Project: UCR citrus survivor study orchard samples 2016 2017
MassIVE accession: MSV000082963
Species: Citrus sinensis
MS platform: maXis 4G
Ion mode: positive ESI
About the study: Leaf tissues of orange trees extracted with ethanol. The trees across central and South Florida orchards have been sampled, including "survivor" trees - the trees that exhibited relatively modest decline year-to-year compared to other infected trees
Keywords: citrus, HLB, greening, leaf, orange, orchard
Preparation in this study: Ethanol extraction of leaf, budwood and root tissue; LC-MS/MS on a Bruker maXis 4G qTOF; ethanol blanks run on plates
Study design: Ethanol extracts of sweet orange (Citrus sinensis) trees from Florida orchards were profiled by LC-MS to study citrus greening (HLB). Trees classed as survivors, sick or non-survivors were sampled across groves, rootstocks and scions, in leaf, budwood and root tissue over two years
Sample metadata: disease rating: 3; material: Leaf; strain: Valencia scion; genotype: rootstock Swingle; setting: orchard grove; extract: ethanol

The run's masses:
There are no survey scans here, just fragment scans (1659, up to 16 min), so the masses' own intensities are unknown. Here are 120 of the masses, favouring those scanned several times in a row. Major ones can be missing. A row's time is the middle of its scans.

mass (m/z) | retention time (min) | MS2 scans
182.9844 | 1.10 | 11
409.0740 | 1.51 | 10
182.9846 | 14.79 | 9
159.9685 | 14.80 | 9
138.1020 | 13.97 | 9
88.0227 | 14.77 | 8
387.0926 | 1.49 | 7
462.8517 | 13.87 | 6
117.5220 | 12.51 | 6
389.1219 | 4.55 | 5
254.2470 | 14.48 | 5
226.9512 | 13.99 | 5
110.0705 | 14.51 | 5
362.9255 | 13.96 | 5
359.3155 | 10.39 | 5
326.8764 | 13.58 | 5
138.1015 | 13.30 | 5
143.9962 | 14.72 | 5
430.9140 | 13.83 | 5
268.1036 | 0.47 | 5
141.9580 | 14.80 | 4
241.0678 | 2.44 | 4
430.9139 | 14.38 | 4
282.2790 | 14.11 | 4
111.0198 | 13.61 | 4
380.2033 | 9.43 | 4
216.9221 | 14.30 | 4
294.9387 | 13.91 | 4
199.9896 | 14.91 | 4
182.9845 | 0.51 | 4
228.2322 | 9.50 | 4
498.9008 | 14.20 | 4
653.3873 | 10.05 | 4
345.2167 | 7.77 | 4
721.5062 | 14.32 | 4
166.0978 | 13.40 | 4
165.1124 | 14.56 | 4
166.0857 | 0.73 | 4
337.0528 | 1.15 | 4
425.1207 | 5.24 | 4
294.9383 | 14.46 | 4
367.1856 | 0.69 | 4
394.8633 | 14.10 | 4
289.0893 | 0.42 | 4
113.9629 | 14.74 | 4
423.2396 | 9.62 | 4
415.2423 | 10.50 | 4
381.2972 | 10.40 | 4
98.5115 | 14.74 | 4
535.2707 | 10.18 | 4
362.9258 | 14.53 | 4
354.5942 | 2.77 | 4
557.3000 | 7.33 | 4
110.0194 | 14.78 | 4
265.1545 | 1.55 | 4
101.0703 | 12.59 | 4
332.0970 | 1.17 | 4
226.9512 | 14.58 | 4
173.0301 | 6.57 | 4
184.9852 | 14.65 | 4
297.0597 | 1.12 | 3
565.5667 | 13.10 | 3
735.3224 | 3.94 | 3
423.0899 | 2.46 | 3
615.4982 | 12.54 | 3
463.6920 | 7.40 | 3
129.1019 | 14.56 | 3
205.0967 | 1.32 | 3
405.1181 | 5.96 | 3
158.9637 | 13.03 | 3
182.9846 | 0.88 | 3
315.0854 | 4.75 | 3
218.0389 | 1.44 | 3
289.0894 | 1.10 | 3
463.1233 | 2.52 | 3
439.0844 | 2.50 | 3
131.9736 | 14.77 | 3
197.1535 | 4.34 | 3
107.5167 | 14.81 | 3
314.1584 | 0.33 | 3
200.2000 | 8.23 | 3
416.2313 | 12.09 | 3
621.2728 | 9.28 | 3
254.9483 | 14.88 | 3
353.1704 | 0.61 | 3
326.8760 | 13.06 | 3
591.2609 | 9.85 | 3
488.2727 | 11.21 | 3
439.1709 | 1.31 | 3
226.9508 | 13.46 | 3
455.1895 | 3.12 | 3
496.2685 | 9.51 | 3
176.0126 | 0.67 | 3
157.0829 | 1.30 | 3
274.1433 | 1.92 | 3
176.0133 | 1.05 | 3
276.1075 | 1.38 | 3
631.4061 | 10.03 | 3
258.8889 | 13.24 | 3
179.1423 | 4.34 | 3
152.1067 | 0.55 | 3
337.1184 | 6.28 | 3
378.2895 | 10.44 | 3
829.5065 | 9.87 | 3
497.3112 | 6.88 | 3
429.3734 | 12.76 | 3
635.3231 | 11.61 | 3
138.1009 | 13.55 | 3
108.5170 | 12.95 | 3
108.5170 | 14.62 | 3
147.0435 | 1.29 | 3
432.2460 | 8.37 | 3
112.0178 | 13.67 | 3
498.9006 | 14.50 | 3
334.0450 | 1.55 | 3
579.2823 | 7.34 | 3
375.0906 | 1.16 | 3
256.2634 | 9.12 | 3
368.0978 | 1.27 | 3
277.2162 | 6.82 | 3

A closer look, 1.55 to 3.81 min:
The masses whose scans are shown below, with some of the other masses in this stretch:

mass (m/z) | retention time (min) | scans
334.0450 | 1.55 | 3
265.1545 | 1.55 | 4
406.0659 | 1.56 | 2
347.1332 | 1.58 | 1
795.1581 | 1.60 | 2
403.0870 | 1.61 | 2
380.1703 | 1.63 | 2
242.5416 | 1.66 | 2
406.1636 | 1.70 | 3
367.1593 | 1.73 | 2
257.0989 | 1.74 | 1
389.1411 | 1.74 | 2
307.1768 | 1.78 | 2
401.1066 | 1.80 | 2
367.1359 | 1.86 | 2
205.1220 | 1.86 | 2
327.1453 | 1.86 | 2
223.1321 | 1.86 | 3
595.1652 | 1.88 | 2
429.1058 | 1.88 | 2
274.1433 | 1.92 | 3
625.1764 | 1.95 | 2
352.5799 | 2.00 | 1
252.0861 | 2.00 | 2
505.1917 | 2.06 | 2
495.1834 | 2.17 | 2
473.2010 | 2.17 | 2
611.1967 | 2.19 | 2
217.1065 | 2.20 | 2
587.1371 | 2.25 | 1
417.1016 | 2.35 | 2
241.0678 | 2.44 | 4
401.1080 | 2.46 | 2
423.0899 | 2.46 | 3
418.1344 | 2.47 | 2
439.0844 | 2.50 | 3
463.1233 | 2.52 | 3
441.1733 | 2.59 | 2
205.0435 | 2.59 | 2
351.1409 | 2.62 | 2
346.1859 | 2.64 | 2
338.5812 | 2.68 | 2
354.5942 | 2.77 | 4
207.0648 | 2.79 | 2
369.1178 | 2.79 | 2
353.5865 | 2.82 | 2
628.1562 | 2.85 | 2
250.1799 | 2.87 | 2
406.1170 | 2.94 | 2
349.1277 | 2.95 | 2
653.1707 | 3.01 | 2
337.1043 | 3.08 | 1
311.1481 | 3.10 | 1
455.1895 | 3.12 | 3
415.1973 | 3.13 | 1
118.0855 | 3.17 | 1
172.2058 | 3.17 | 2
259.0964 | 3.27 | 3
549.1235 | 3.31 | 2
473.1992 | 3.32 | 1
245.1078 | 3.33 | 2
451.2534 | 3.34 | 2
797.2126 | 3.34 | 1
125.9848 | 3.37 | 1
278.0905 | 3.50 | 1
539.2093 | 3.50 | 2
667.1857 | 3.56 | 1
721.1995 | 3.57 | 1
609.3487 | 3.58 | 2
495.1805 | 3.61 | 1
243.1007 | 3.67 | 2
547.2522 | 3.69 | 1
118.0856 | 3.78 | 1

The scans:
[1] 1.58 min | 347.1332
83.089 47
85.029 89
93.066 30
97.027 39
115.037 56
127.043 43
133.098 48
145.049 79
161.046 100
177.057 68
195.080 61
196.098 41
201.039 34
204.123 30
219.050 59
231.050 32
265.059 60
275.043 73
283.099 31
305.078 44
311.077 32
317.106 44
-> Assigned product ions: 195.080 C14H11O+, 161.046 C6H9O5+, 145.049 C6H9O4+, 85.029 C4H5O2+. Ion formula probably C15H23O9+. Some main peaks are unassigned, so the spectrum may be mixed.

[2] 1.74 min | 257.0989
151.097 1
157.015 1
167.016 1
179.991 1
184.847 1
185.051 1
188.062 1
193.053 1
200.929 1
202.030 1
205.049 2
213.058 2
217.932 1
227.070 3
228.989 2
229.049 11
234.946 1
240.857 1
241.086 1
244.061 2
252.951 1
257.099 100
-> The ion is C10H18NaO6+. This ion alone may not settle the call.

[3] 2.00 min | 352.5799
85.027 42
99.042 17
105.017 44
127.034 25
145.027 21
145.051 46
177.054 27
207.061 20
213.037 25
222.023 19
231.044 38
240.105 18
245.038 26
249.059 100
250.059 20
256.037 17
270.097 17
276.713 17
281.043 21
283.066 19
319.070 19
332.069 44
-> Fragments with one fitting formula: 105.017 C3H5O4+. No confident formula. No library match.

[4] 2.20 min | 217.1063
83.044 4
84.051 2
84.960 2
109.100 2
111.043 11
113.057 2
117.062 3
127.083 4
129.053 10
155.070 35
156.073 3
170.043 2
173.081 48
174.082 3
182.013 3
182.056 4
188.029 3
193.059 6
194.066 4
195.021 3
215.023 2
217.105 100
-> Ion formula probably C10H17O5+. This ion alone may not settle the call. Confidence 0.56.

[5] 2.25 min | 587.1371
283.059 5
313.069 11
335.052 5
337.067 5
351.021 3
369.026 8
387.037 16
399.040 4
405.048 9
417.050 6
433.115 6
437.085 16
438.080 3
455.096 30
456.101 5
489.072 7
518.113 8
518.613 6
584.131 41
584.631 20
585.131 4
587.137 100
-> Losses from the precursor: C5H8O4 to 455.096. C26H28NaO14+; most likely C26H28O14 as [M+Na]+. No structure assigned. Confidence 0.98.

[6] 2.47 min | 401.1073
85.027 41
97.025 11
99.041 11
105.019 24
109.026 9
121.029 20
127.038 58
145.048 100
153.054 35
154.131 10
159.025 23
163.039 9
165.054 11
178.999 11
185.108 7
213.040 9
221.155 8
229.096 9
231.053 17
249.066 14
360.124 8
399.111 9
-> Ion formula probably C17H21O11+. A better scan would help confirm this. Confidence 0.86.

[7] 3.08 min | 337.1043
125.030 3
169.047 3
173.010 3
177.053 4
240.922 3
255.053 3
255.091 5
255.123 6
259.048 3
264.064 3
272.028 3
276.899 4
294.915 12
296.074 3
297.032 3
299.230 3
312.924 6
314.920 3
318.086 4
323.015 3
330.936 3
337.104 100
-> Ion formula probably C20H17O5+. A better scan would help confirm this.

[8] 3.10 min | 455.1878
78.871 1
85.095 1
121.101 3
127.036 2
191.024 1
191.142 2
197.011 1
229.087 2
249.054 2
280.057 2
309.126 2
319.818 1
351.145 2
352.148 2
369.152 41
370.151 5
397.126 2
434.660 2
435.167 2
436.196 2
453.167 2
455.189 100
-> C20H32NaO10+; most likely C20H32O10 as [M+Na]+. No structure assigned. A better scan would help confirm this. Confidence 0.75.

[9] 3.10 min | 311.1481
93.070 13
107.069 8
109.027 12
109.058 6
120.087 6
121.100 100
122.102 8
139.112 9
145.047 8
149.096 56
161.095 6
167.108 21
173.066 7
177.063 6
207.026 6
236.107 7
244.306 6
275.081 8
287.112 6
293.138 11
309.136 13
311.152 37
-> Losses from the precursor: H2O to 293.138, C6H10O5 to 149.096. Assigned ions: 293.138 C16H21O5+, 149.096 C10H13O+, 139.112 C9H15O+, 121.100 C9H13+, 107.069 C4H11O3+, 93.070 C7H9+. C16H23O6+; most likely C16H22O6 as [M+H]+. No structure assigned. Confidence 0.83.

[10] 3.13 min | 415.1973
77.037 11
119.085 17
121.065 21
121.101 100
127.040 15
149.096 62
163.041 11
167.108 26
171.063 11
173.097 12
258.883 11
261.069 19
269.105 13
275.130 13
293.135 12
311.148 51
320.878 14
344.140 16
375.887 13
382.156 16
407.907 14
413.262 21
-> The ion is C20H31O9+. A better scan would help confirm this. Confidence 0.97.

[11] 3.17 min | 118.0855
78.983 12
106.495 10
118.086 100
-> Ion formula probably C5H12NO2+. A better scan would help confirm this.

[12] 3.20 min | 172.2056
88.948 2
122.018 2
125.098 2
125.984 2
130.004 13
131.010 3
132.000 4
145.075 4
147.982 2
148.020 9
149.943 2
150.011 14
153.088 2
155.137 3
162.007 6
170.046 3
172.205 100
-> Ion formula probably C11H26N+.

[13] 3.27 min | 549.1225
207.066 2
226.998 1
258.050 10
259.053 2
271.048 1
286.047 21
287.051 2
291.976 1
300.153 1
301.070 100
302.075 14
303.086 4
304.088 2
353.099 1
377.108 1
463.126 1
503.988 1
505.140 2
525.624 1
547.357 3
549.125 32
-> [M+H]+ of C25H24O14; a weak lead is Luteolin 4'-methyl ether 7-(6''-malonylglucoside), COc1ccc(-c2cc(=O)c3c(O)cc(OC4OC(COC(=O)CC(=O)O)C(O)C(O)C4O)cc3o2)cc1O or something close to it. Confidence 0.52.
Structure candidates, most likely first: Luteolin 4'-methyl ether 7-(6''-malonylglucoside), COc1ccc(-c2cc(=O)c3c(O)cc(OC4OC(COC(=O)CC(=O)O)C(O)C(O)C4O)cc3o2)cc1O as [M+H]+: 0.17 | Chrysoeriol 7-O-(6''-malonyl-glucoside), COc1cc(-c2cc(=O)c3c(O)cc(OC4OC(COC(=O)CC(=O)O)C(O)C(O)C4O)cc3o2)ccc1O as [M+H]+: 0.06 | Peonidin 3-(6''-malonyl-glucoside), COc1cc(-c2[o+]c3cc(O)cc(O)c3cc2OC2OC(COC(=O)CC(=O)O)C(O)C(O)C2O)ccc1O as [M]+: 0.05 | something else: 0.72

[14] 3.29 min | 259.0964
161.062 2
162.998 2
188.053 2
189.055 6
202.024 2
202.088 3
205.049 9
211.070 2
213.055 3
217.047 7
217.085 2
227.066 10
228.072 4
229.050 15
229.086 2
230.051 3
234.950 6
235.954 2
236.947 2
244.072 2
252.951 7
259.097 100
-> Losses from the precursor: CH2O to 229.086, C2H2O to 217.085, C2H6O to 213.055. The ion is C15H15O4+.

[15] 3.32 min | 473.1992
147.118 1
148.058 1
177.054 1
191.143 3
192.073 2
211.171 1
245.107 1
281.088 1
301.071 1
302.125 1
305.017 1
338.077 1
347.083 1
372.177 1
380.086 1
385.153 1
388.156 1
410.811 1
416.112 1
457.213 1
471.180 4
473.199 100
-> The ion is C20H34NaO11+. This ion alone may not settle the call.

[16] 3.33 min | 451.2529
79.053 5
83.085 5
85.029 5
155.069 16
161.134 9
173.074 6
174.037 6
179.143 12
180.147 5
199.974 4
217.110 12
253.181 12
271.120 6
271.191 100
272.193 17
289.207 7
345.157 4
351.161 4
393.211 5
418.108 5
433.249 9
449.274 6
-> Losses from the precursor: C6H12O6 to 271.191. Ion formula probably C21H39O10+. Confidence 0.58.
Structure candidates for C21H38O10 [M+H]+, most likely first: Atractyloside B, CC(C)(OC1OC(CO)C(O)C(O)C1O)C1CCC(O)(CO)C2CC(O)C(C)(O)C2C1: 0.20 | something else: 0.80

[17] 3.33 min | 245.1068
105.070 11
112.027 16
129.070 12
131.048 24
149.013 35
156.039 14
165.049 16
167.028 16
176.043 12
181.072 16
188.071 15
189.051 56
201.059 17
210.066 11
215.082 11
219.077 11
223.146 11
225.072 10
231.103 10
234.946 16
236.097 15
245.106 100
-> Fragments with one fitting formula: 129.070 C10H9+, 105.070 C8H9+. No confident formula. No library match.

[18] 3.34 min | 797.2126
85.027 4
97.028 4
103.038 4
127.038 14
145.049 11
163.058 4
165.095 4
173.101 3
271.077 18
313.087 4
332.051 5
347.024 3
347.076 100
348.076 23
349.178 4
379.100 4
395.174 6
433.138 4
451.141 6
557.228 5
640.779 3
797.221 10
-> Fragments: 347.076 C17H15O8+, 271.077 C19H11O2+, 145.049 C6H9O4+, 127.038 C6H7O3+. C35H41O21+; most likely C35H40O21 as [M+H]+. No structure assigned. Confidence 0.85.

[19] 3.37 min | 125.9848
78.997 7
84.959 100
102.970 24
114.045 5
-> Reads as calcium adduct ion (CaC3H4NO2+). Confidence 0.89.

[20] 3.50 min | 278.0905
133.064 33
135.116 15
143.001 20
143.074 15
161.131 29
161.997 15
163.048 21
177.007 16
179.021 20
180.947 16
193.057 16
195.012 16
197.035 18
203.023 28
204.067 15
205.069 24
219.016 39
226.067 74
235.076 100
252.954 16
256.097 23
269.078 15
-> Losses from the precursor: C3H9N to 219.016. No confident formula. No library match.

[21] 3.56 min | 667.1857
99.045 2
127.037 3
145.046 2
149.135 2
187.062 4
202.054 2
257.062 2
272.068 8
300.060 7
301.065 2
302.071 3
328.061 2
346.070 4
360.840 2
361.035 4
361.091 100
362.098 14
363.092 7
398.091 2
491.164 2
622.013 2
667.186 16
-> C30H35O17+; most likely C30H34O17 as [M+H]+. No structure assigned. Confidence 0.95. Class: Flavonoids.
Structure candidates for C30H34O17 [M+H]+, most likely first: COc1cc(-c2cc(=O)c3c(O)c(OC)c(OC4OC(COC(=O)CC(C)(O)CC(=O)O)C(O)C(O)C4O)c(OC)c3o2)ccc1O: 0.13 | COc1cc(-c2cc(=O)c3c(O)c(OC)c(O)c(OC)c3o2)ccc1OC1OC(COC(=O)CC(C)(O)CC(=O)O)C(O)C(O)C1O: 0.09 | COc1cc(-c2cc(=O)c3c(O)c(OC)c(OC4OC(COC(=O)CC(C)(O)CC(=O)O)C(O)C(O)C4O)cc3o2)cc(OC)c1O (in silico): 0.07 | something else: 0.71

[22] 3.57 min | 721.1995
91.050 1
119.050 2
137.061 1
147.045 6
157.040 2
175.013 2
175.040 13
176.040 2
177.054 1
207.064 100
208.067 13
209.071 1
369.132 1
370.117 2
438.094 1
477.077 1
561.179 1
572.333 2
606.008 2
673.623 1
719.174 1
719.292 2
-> Ion formula probably C33H37O18+. Confidence 0.67.

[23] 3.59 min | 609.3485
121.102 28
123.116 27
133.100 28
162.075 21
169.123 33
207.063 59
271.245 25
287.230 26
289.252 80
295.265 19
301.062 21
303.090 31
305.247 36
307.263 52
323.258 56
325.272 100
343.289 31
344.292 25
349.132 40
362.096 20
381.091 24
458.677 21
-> Fragments with one fitting formula: 169.123 C10H17O2+, 123.116 C9H15+, 121.102 C9H13+. No confident formula. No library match.

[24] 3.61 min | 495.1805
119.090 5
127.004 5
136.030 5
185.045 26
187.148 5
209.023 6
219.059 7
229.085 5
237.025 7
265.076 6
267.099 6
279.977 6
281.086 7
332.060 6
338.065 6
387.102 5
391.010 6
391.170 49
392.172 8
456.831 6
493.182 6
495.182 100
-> Ion formula probably C22H32NaO11+. A better scan would help confirm this. Confidence 0.78.

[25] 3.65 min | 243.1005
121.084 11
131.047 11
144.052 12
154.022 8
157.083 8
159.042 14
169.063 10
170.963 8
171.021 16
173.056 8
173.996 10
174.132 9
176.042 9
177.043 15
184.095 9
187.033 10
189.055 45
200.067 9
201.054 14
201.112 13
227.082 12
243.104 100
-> Losses from the precursor: C3H6 to 201.054. Ion formula probably C15H15O3+.

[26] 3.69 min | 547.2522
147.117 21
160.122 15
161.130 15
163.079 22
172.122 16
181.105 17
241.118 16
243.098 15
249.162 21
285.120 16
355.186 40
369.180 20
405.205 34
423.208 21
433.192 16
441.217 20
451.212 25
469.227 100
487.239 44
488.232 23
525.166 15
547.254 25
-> Ion formula probably C29H39O10+. A better scan would help confirm this. Some main peaks are unassigned, so the spectrum may be mixed.

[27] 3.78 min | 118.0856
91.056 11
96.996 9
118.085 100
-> The ion is C5H12NO2+. A better scan would help confirm this.

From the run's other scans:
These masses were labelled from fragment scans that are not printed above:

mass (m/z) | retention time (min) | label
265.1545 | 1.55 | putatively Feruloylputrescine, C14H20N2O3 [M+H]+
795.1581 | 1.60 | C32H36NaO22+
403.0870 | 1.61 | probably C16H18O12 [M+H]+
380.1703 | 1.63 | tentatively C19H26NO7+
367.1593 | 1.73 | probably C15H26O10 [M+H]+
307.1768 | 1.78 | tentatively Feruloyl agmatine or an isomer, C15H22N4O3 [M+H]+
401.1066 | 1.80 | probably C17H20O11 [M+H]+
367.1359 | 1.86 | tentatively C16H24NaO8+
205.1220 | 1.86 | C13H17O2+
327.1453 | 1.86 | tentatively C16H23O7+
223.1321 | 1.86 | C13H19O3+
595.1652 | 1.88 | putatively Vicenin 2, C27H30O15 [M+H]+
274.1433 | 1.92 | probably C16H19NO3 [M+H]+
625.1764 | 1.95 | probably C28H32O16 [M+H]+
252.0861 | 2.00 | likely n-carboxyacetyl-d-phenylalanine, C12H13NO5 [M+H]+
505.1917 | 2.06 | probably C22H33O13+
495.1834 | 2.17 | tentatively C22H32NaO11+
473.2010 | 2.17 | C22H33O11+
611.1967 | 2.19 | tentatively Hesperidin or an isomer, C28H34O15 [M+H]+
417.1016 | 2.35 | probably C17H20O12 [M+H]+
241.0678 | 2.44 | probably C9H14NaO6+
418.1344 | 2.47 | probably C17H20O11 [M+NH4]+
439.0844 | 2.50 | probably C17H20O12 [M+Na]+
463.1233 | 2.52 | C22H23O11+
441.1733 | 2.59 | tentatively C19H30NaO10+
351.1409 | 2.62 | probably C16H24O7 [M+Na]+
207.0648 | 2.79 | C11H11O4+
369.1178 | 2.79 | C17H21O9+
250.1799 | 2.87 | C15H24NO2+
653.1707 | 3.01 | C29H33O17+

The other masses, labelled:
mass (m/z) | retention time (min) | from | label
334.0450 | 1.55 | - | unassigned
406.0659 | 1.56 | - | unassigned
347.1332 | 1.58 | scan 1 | tentatively C15H23O9+ (the spectrum may be mixed)
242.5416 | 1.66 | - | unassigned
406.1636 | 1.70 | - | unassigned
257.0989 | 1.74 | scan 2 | probably C10H18NaO6+
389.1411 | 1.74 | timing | probably [M+Na]+ of the molecule that gives 367.1593 (C15H26O10)
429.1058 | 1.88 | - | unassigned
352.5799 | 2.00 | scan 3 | unassigned
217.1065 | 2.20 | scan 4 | tentatively C10H17O5+
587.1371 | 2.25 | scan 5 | probably C26H28O14 [M+Na]+
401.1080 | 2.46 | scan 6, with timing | probably [M+H]+ of the molecule that gives 418.1344 (C17H20O11)
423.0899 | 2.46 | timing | probably [M+Na]+ of the molecule that gives 418.1344 (C17H20O11)
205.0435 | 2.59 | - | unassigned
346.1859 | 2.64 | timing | probably [M+NH4]+ of the molecule that gives 351.1409 (C16H24O7)
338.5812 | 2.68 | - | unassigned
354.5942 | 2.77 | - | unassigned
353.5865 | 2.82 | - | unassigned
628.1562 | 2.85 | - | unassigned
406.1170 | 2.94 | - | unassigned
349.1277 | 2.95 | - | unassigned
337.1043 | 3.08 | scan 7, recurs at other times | tentatively C20H17O5+ (perhaps background, or a peak's tail)
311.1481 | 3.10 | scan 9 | probably C16H22O6 [M+H]+
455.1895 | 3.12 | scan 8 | probably C20H32O10 [M+Na]+
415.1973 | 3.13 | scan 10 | probably C20H31O9+
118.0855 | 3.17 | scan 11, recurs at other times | tentatively C5H12NO2+ (perhaps background, or a peak's tail)
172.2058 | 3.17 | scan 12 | tentatively C11H26N+
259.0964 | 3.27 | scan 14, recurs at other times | probably C15H15O4+ (perhaps background, or a peak's tail)
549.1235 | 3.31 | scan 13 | tentatively Luteolin 4'-methyl ether 7-(6''-malonylglucoside) or an isomer, C25H24O14 [M+H]+
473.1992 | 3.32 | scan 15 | probably C20H34NaO11+
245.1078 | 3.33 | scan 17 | unassigned
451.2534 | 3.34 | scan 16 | tentatively C21H39O10+
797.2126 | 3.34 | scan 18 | probably C35H40O21 [M+H]+
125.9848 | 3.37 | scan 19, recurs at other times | probably a calcium adduct ion (perhaps background, or a peak's tail)
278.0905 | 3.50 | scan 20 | unassigned
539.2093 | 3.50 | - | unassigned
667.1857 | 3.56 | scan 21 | probably C30H34O17 [M+H]+
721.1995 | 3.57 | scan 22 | tentatively C33H37O18+
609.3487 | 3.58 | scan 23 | unassigned
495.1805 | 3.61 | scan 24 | tentatively C22H32NaO11+
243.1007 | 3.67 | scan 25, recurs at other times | tentatively C15H15O3+ (perhaps background, or a peak's tail)
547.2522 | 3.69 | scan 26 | tentatively C29H39O10+ (the spectrum may be mixed)
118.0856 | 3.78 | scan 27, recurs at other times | probably C5H12NO2+ (perhaps background, or a peak's tail)

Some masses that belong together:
- At 1.73 min, 2 masses probably come from one molecule, C15H26O10: 367.1593 [M+H]+ and 389.1411 [M+Na]+.
- At 2.47 min, 3 masses probably come from one molecule, C17H20O11: 418.1344 [M+NH4]+, 401.1080 [M+H]+ and 423.0899 [M+Na]+.
- At 2.62 min, 2 masses probably come from one molecule, C16H24O7: 351.1409 [M+Na]+ and 346.1859 [M+NH4]+.